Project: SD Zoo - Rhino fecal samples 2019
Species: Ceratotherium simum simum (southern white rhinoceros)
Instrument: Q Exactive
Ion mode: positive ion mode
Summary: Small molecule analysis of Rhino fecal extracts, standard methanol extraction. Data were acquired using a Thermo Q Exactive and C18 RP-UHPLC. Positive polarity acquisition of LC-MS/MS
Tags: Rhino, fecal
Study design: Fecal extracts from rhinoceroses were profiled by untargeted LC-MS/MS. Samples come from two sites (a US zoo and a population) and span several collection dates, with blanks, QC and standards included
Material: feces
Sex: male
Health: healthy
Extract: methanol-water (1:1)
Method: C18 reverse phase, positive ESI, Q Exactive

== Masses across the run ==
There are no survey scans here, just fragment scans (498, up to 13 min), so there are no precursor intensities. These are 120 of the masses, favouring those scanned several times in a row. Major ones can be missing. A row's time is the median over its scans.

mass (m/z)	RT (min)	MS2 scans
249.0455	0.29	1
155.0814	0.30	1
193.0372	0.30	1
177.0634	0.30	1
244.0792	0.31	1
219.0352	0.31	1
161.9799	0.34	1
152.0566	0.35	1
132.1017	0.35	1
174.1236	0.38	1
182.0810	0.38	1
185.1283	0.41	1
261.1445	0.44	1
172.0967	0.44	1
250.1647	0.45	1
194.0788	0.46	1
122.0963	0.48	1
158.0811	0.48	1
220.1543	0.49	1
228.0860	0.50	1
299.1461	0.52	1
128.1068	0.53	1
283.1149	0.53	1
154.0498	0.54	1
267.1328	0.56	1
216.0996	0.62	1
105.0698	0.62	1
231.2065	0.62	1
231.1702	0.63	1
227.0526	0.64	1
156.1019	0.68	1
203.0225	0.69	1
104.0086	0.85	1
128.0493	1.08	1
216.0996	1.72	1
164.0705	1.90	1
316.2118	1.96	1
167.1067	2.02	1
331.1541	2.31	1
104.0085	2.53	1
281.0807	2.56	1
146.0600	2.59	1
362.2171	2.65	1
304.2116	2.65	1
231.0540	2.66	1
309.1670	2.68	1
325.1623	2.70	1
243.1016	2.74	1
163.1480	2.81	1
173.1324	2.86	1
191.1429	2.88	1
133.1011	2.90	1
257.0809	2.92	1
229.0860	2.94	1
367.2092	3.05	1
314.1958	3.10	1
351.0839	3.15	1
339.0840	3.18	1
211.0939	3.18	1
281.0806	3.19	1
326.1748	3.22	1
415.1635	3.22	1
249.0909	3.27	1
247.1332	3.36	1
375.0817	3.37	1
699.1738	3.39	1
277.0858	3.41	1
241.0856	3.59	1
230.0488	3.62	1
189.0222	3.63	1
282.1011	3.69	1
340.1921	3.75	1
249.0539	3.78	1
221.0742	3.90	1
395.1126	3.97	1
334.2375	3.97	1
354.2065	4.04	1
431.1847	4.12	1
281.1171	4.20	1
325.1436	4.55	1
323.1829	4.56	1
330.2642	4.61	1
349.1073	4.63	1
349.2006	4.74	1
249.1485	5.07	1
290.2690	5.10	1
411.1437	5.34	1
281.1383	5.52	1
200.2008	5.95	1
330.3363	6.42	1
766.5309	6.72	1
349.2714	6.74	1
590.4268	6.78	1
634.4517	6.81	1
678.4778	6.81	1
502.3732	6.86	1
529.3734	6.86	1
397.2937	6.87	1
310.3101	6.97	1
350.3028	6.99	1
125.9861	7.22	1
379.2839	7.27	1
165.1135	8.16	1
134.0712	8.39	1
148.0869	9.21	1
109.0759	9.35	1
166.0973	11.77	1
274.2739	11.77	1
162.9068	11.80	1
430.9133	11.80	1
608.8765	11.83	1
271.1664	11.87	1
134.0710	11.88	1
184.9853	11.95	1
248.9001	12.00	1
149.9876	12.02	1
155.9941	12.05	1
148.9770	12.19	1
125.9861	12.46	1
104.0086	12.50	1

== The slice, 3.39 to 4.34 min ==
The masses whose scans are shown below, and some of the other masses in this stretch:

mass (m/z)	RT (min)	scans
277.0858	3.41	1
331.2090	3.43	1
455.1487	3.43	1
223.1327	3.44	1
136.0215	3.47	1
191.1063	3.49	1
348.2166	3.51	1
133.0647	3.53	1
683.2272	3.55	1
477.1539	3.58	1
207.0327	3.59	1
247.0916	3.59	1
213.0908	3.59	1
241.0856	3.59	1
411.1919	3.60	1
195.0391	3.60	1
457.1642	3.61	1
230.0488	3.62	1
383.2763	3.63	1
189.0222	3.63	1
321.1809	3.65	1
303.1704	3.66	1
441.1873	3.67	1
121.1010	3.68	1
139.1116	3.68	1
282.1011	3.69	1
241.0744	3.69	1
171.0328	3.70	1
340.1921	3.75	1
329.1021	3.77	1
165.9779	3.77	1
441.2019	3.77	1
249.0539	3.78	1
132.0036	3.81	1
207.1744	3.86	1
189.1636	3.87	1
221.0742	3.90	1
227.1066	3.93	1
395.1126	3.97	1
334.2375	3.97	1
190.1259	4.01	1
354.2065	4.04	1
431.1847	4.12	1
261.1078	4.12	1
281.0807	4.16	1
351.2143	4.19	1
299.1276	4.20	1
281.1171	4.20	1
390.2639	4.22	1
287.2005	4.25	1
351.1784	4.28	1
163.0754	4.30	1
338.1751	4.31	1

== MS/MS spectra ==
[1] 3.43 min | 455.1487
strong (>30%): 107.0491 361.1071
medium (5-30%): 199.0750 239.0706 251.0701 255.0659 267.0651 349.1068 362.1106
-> C28H23O6+; most likely C28H22O6 as [M+H]+. No structure assigned. (p = 1.00).
Possible structures for C28H22O6 [M+H]+ (probability): Ampelopsin F, Oc1ccc(C2c3c(O)cc(O)cc3C3c4c(O)cc(O)cc4C2C3c2ccc(O)cc2)cc1 (0.12) | Oc1ccc(CC2=C(c3cc(O)cc(O)c3)C(c3ccc(O)cc3)c3c(O)cc(O)cc32)cc1 (0.07) | Pallidol, Oc1ccc(C2c3c(O)cc(O)cc3C3C(c4ccc(O)cc4)c4c(O)cc(O)cc4C23)cc1 (0.04) | Ampelopsin D, Oc1ccc(C=C2c3cc(O)cc(O)c3C(c3cc(O)cc(O)c3)C2c2ccc(O)cc2)cc1 (0.03) | other (0.74)
Annotated peaks: 107.0491 = C7H7O+ | 199.0750 = C13H11O2+ | 239.0706 = C15H11O3+ | 251.0701 = C16H11O3+ | 255.0659 = C15H11O4+ | 267.0651 = C16H11O4+ | 349.1068 = C21H17O5+ | 361.1071 = C22H17O5+

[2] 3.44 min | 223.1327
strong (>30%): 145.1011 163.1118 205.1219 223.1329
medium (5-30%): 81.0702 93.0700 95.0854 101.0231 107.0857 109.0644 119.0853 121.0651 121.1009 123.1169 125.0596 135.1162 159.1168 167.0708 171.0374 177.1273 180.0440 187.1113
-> The ion is C13H19O3+. (p = 0.99).
Annotated peaks: 81.0702 = C6H9+ | 93.0700 = C7H9+ | 95.0854 = C7H11+ | 101.0231 = C4H5O3+ | 107.0857 = C8H11+ | 109.0644 = C7H9O+ | 119.0853 = C9H11+ | 121.0651 = C8H9O+ | 121.1009 = C9H13+ | 123.1169 = C9H15+ | 125.0596 = C7H9O2+ | 135.1162 = C10H15+ | 145.1011 = C11H13+ | 159.1168 = C12H15+ | 163.1118 = C11H15O+ | 167.0708 = C9H11O3+ | 177.1273 = C12H17O+ | 187.1113 = C13H15O+ | 205.1219 = C13H17O2+ | 223.1329 = C13H19O3+ precursor

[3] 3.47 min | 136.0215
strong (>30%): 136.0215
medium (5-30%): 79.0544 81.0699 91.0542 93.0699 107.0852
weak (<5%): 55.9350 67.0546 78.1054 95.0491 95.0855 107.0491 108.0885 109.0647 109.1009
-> Best ion formula, uncertain: C7H6NS+.

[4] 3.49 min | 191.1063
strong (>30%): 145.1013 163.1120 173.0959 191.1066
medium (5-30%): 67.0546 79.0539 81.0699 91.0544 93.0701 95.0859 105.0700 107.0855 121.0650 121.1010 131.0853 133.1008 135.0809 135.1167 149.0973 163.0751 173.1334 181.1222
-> The ion is C12H15O2+. (p = 1.00).
Annotated peaks: 67.0546 = C5H7+ | 79.0539 = C6H7+ | 81.0699 = C6H9+ | 91.0544 = C7H7+ | 93.0701 = C7H9+ | 95.0859 = C7H11+ | 105.0700 = C8H9+ | 107.0855 = C8H11+ | 121.0650 = C8H9O+ | 121.1010 = C9H13+ | 131.0853 = C10H11+ | 133.1008 = C10H13+ | 135.0809 = C9H11O+ | 135.1167 = C10H15+ | 145.1013 = C11H13+ | 163.0751 = C10H11O2+ | 163.1120 = C11H15O+ | 173.0959 = C12H13O+ | 191.1066 = C12H15O2+ precursor

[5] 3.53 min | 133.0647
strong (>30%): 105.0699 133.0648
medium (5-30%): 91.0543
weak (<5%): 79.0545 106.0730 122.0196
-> The ion is C9H9O+. (p = 1.00).
Annotated peaks: 79.0545 = C6H7+ | 91.0543 = C7H7+ | 105.0699 = C8H9+ | 133.0648 = C9H9O+ precursor

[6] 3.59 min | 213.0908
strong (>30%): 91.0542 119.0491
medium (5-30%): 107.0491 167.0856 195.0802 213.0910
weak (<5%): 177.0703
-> The ion is C14H13O2+. (p = 1.00). Likely class: Stilbenes.
Annotated peaks: 91.0542 = C7H7+ | 107.0491 = C7H7O+ | 119.0491 = C8H7O+ | 167.0856 = C13H11+ | 177.0703 = C14H9+ | 195.0802 = C14H11O+ | 213.0910 = C14H13O2+ precursor

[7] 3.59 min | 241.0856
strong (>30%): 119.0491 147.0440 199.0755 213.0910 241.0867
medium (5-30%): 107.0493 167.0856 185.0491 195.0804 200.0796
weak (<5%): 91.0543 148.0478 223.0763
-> C15H13O3+; most likely C15H12O3 as [M+H]+. No structure assigned. (p = 0.79).
Possible structures for C15H12O3 [M+H]+ (probability): 2,3-bis(4-hydroxyphenyl)prop-2-enal, O=CC(=Cc1ccc(O)cc1)c1ccc(O)cc1 (0.06) | 3,3-bis(4-hydroxyphenyl)prop-2-enal, O=CC=C(c1ccc(O)cc1)c1ccc(O)cc1 (0.03) | 3-(4-hydroxyphenyl)-1H-isochromen-7-ol, Oc1ccc(C2=Cc3ccc(O)cc3CO2)cc1 (0.03) | other (0.88)
Annotated peaks: 91.0543 = C7H7+ | 107.0493 = C7H7O+ | 119.0491 = C8H7O+ | 147.0440 = C9H7O2+ | 167.0856 = C13H11+ | 195.0804 = C14H11O+ | 199.0755 = C13H11O2+ | 213.0910 = C14H13O2+ | 223.0763 = C15H11O2+ | 241.0867 = C15H13O3+ precursor

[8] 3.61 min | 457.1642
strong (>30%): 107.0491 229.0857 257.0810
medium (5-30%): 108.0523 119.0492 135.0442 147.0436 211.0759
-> The ion is C28H25O6+. (p = 0.98).
Annotated peaks: 107.0491 = C7H7O+ | 119.0492 = C8H7O+ | 135.0442 = C8H7O2+ | 147.0436 = C9H7O2+ | 211.0759 = C14H11O2+ | 229.0857 = C14H13O3+ | 257.0810 = C15H13O4+

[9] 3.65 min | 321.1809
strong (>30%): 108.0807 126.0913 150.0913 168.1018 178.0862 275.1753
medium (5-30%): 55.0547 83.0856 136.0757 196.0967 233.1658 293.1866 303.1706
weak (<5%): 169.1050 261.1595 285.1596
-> C17H25N2O4+; most likely C17H24N2O4 as [M+H]+. No structure assigned. (p = 0.92).
Annotated peaks: 55.0547 = C4H7+ | 83.0856 = C6H11+ | 108.0807 = C7H10N+ | 126.0913 = C7H12NO+ | 136.0757 = C8H10NO+ | 150.0913 = C9H12NO+ | 168.1018 = C9H14NO2+ | 178.0862 = C10H12NO2+ | 196.0967 = C10H14NO3+ | 233.1658 = C14H21N2O+ | 261.1595 = C15H21N2O2+ | 275.1753 = C16H23N2O2+ | 285.1596 = C17H21N2O2+ | 293.1866 = C16H25N2O3+ | 303.1706 = C17H23N2O3+

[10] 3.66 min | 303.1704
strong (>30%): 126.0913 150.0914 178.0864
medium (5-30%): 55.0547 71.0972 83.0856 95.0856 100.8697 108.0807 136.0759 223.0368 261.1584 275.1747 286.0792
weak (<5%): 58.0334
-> Appears at about the same time as scan 9, and together they fit one molecule, C17H24N2O4, as [M+H]+ there and [M+H-H2O]+ here. The ion is then C17H23N2O3+.
Annotated peaks: 55.0547 = C4H7+ | 83.0856 = C6H11+ | 95.0856 = C7H11+ | 108.0807 = C7H10N+ | 126.0913 = C7H12NO+ | 136.0759 = C8H10NO+ | 150.0914 = C9H12NO+ | 178.0864 = C10H12NO2+ | 275.1747 = C16H23N2O2+

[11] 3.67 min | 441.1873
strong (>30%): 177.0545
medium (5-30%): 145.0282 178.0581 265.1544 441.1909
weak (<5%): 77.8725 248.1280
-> Neutral losses: C6H8O6 to 265.1544. Tentative formulas, best first: C20H29N2O9+, score 0.15.

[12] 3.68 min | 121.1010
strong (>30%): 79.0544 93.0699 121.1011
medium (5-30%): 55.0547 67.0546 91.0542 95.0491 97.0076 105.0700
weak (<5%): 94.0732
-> The ion is C9H13+. Possibly formed in the source. (p = 1.00).
Annotated peaks: 55.0547 = C4H7+ | 67.0546 = C5H7+ | 79.0544 = C6H7+ | 91.0542 = C7H7+ | 93.0699 = C7H9+ | 105.0700 = C8H9+ | 121.1011 = C9H13+ precursor

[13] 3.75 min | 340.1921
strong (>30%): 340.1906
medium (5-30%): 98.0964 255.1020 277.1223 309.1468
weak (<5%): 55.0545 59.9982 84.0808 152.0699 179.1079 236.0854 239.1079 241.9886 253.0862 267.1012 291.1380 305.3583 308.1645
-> Low-mass fragments fit 98.0964 C6H12N+, 84.0808 C5H10N+, 55.0545 C4H7+. Possible markers: 84.0808 (lysine or pipecolate immonium).

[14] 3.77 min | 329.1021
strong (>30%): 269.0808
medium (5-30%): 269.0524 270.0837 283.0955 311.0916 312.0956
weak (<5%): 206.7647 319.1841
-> C18H17O6+; most likely C18H16O6 as [M+H]+. No structure assigned. (p = 0.94).
Annotated peaks: 269.0808 = C16H13O4+ | 311.0916 = C18H15O5+

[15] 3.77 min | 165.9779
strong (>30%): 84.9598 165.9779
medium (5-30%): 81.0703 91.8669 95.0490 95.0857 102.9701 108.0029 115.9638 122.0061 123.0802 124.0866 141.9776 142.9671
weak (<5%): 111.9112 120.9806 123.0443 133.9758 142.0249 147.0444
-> Reads as inorganic or metal-containing ion. (p = 0.80)

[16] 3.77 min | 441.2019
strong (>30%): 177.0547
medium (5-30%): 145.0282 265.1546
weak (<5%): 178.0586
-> Formula C24H28N2O6, ion [M+H]+. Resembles Diferuloyl putrescine (COc1cc(C=CC(=O)NCCCCNC(=O)C=Cc2ccc(O)c(OC)c2)ccc1O) but not peak for peak; possibly an isomer. Belongs to Benzenoids > Phenols.
Annotated peaks: 145.0282 = C9H5O2+ | 177.0547 = C10H9O3+ | 265.1546 = C14H21N2O3+

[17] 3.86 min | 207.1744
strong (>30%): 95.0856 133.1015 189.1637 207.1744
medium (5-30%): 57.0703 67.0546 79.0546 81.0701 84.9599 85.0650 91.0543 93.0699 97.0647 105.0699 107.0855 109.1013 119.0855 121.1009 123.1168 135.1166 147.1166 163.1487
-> The ion is C14H23O+. (p = 1.00).
Annotated peaks: 57.0703 = C4H9+ | 67.0546 = C5H7+ | 79.0546 = C6H7+ | 81.0701 = C6H9+ | 85.0650 = C5H9O+ | 91.0543 = C7H7+ | 93.0699 = C7H9+ | 95.0856 = C7H11+ | 97.0647 = C6H9O+ | 105.0699 = C8H9+ | 107.0855 = C8H11+ | 109.1013 = C8H13+ | 119.0855 = C9H11+ | 121.1009 = C9H13+ | 123.1168 = C9H15+ | 133.1015 = C10H13+ | 135.1166 = C10H15+ | 147.1166 = C11H15+ | 163.1487 = C12H19+ | 189.1637 = C14H21+ | 207.1744 = C14H23O+ precursor

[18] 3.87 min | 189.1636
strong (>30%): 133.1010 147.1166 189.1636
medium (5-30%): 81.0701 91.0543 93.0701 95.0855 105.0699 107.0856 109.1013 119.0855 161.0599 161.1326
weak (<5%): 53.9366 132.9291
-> The ion is C14H21+. (p = 1.00).
Annotated peaks: 81.0701 = C6H9+ | 91.0543 = C7H7+ | 93.0701 = C7H9+ | 95.0855 = C7H11+ | 105.0699 = C8H9+ | 107.0856 = C8H11+ | 109.1013 = C8H13+ | 119.0855 = C9H11+ | 133.1010 = C10H13+ | 147.1166 = C11H15+ | 161.1326 = C12H17+ | 189.1636 = C14H21+ precursor

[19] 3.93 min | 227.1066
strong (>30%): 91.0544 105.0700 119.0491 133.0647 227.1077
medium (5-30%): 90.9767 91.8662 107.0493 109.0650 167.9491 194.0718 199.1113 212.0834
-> The ion is C15H15O2+. (p = 1.00). Likely class: Stilbenes.
Annotated peaks: 91.0544 = C7H7+ | 105.0700 = C8H9+ | 107.0493 = C7H7O+ | 109.0650 = C7H9O+ | 119.0491 = C8H7O+ | 133.0647 = C9H9O+ | 194.0718 = C14H10O+• | 199.1113 = C14H15O+ | 227.1077 = C15H15O2+ precursor

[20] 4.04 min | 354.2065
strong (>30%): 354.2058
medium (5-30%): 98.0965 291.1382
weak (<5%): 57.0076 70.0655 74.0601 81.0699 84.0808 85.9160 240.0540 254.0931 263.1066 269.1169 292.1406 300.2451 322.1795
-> The ion is C22H28NO3+. (p = 0.96).
Annotated peaks: 70.0655 = C4H8N+ | 74.0601 = C3H8NO+ | 81.0699 = C6H9+ | 84.0808 = C5H10N+ | 98.0965 = C6H12N+ | 254.0931 = C16H14O3+• | 269.1169 = C17H17O3+ | 291.1382 = C20H19O2+ | 322.1795 = C21H24NO2+ | 354.2058 = C22H28NO3+ precursor

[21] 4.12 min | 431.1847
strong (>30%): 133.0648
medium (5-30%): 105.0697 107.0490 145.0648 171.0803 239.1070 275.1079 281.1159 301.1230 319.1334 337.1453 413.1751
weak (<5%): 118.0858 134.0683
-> The ion is C27H27O5+. (p = 0.94).
Annotated peaks: 105.0697 = C8H9+ | 107.0490 = C7H7O+ | 133.0648 = C9H9O+ | 145.0648 = C10H9O+ | 171.0803 = C12H11O+ | 239.1070 = C16H15O2+ | 301.1230 = C21H17O2+ | 319.1334 = C21H19O3+ | 413.1751 = C27H25O4+

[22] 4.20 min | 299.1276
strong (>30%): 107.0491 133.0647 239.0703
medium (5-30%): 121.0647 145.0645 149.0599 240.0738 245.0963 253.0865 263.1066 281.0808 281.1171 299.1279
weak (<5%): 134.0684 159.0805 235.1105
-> [M+H]+ of C18H18O4, probably Enterolactone, O=C1OCC(Cc2cccc(O)c2)C1Cc1cccc(O)c1. (p = 0.84). Likely class: Furanoid lignans.
Possible structures for C18H18O4 [M+H]+ (probability): Enterolactone, O=C1OCC(Cc2cccc(O)c2)C1Cc1cccc(O)c1 (0.84) | other (0.16)
Annotated peaks: 107.0491 = C7H7O+ (*Cc1cccc(O)c1) | 121.0647 = C8H9O+ | 133.0647 = C9H9O+ | 145.0645 = C10H9O+ | 149.0599 = C9H9O2+ | 159.0805 = C11H11O+ | 239.0703 = C15H11O3+ | 245.0963 = C18H13O+ | 253.0865 = C16H13O3+ | 263.1066 = C18H15O2+ | 281.1171 = C18H17O3+ | 299.1279 = C18H19O4+ precursor

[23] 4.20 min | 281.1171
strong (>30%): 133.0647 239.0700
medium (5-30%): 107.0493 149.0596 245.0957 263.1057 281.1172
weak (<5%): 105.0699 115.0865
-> Elutes with scan 22, and the two masses fit one molecule, C18H18O4, as [M+H]+ there and [M+H-H2O]+ here. So this ion is probably C18H17O3+.
Annotated peaks: 105.0699 = C8H9+ | 107.0493 = C7H7O+ | 133.0647 = C9H9O+ | 149.0596 = C9H9O2+ | 239.0700 = C15H11O3+ | 245.0957 = C18H13O+ | 263.1057 = C18H15O2+ | 281.1172 = C18H17O3+ precursor

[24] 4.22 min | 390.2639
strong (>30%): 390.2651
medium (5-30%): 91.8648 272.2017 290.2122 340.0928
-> The ion is C23H36NO4+. (p = 0.95).
Annotated peaks: 272.2017 = C18H26NO+ | 290.2122 = C18H28NO2+ | 390.2651 = C23H36NO4+ precursor

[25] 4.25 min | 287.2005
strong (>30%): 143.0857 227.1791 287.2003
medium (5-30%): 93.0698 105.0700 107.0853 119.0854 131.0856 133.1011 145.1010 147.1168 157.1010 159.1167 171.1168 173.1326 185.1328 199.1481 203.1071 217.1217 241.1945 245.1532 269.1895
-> The ion is C19H27O2+. (p = 1.00).
Annotated peaks: 93.0698 = C7H9+ | 105.0700 = C8H9+ | 107.0853 = C8H11+ | 119.0854 = C9H11+ | 131.0856 = C10H11+ | 133.1011 = C10H13+ | 143.0857 = C11H11+ | 145.1010 = C11H13+ | 147.1168 = C11H15+ | 157.1010 = C12H13+ | 159.1167 = C12H15+ | 171.1168 = C13H15+ | 173.1326 = C13H17+ | 185.1328 = C14H17+ | 199.1481 = C15H19+ | 203.1071 = C13H15O2+ | 217.1217 = C14H17O2+ | 227.1791 = C17H23+ | 241.1945 = C18H25+ | 245.1532 = C16H21O2+ | 269.1895 = C19H25O+ | 287.2003 = C19H27O2+ precursor

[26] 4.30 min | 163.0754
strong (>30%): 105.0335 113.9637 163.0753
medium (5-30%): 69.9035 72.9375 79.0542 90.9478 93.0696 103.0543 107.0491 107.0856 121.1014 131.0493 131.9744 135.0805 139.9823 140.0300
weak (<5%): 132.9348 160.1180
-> The ion is C10H11O2+. (p = 0.92).
Annotated peaks: 79.0542 = C6H7+ | 93.0696 = C7H9+ | 103.0543 = C8H7+ | 105.0335 = C7H5O+ | 107.0491 = C7H7O+ | 107.0856 = C8H11+ | 131.0493 = C9H7O+ | 135.0805 = C9H11O+ | 163.0753 = C10H11O2+ precursor

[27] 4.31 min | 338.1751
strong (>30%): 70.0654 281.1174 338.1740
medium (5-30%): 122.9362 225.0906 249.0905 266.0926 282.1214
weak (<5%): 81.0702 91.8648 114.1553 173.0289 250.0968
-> Best ion formula, uncertain: C21H24NO3+. (p = 0.78).
Annotated peaks: 70.0654 = C4H8N+ | 81.0702 = C6H9+ | 225.0906 = C15H13O2+ | 249.0905 = C17H13O2+ | 281.1174 = C18H17O3+ | 338.1740 = C21H24NO3+ precursor

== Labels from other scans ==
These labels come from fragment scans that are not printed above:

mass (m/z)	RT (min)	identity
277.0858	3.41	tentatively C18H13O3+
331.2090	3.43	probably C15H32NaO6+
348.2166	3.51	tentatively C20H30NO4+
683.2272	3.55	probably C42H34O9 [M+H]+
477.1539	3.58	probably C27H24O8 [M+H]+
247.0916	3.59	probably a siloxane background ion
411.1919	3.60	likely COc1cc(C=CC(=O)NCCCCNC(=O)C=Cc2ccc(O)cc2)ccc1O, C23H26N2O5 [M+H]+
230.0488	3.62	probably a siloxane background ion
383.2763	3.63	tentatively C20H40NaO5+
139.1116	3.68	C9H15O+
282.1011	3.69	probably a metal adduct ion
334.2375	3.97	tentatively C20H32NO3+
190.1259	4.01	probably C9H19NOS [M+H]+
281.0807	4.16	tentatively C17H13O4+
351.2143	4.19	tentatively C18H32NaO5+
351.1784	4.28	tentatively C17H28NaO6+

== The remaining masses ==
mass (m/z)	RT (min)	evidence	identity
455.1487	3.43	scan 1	probably C28H22O6 [M+H]+
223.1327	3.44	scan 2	C13H19O3+
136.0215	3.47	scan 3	tentatively C7H6NS+
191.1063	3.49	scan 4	C12H15O2+
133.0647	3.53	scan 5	C9H9O+
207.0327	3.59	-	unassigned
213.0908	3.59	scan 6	C14H13O2+
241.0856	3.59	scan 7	probably C15H12O3 [M+H]+
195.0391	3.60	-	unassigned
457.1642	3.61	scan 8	C28H25O6+
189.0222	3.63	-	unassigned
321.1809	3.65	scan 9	probably C17H24N2O4 [M+H]+
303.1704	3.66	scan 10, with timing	probably [M+H-H2O]+ of the molecule that gives 321.1809 (C17H24N2O4)
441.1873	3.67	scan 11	unassigned
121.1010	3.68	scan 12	C9H13+
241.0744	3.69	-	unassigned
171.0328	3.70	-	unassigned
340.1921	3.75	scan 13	unassigned
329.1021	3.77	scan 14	probably C18H16O6 [M+H]+
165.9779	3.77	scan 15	probably an inorganic or metal-containing ion
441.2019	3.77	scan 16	tentatively Diferuloyl putrescine or an isomer, C24H28N2O6 [M+H]+
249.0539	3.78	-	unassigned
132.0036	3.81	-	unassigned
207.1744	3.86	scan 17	C14H23O+
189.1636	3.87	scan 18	C14H21+
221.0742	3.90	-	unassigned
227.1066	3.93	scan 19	C15H15O2+
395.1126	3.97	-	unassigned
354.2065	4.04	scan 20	C22H28NO3+
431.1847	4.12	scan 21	C27H27O5+
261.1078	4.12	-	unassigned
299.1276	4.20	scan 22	likely Enterolactone, C18H18O4 [M+H]+
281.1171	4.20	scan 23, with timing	probably [M+H-H2O]+ of the molecule that gives 299.1276 (likely Enterolactone)
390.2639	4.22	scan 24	C23H36NO4+
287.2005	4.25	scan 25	C19H27O2+
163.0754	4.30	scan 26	C10H11O2+
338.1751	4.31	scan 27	tentatively C21H24NO3+

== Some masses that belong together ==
- At 3.65 min, 2 masses probably come from one molecule, C17H24N2O4: 321.1809 [M+H]+ and 303.1704 [M+H-H2O]+.
- At 4.20 min, 2 masses probably come from one molecule, likely Enterolactone (C18H18O4): 299.1276 [M+H]+ and 281.1171 [M+H-H2O]+.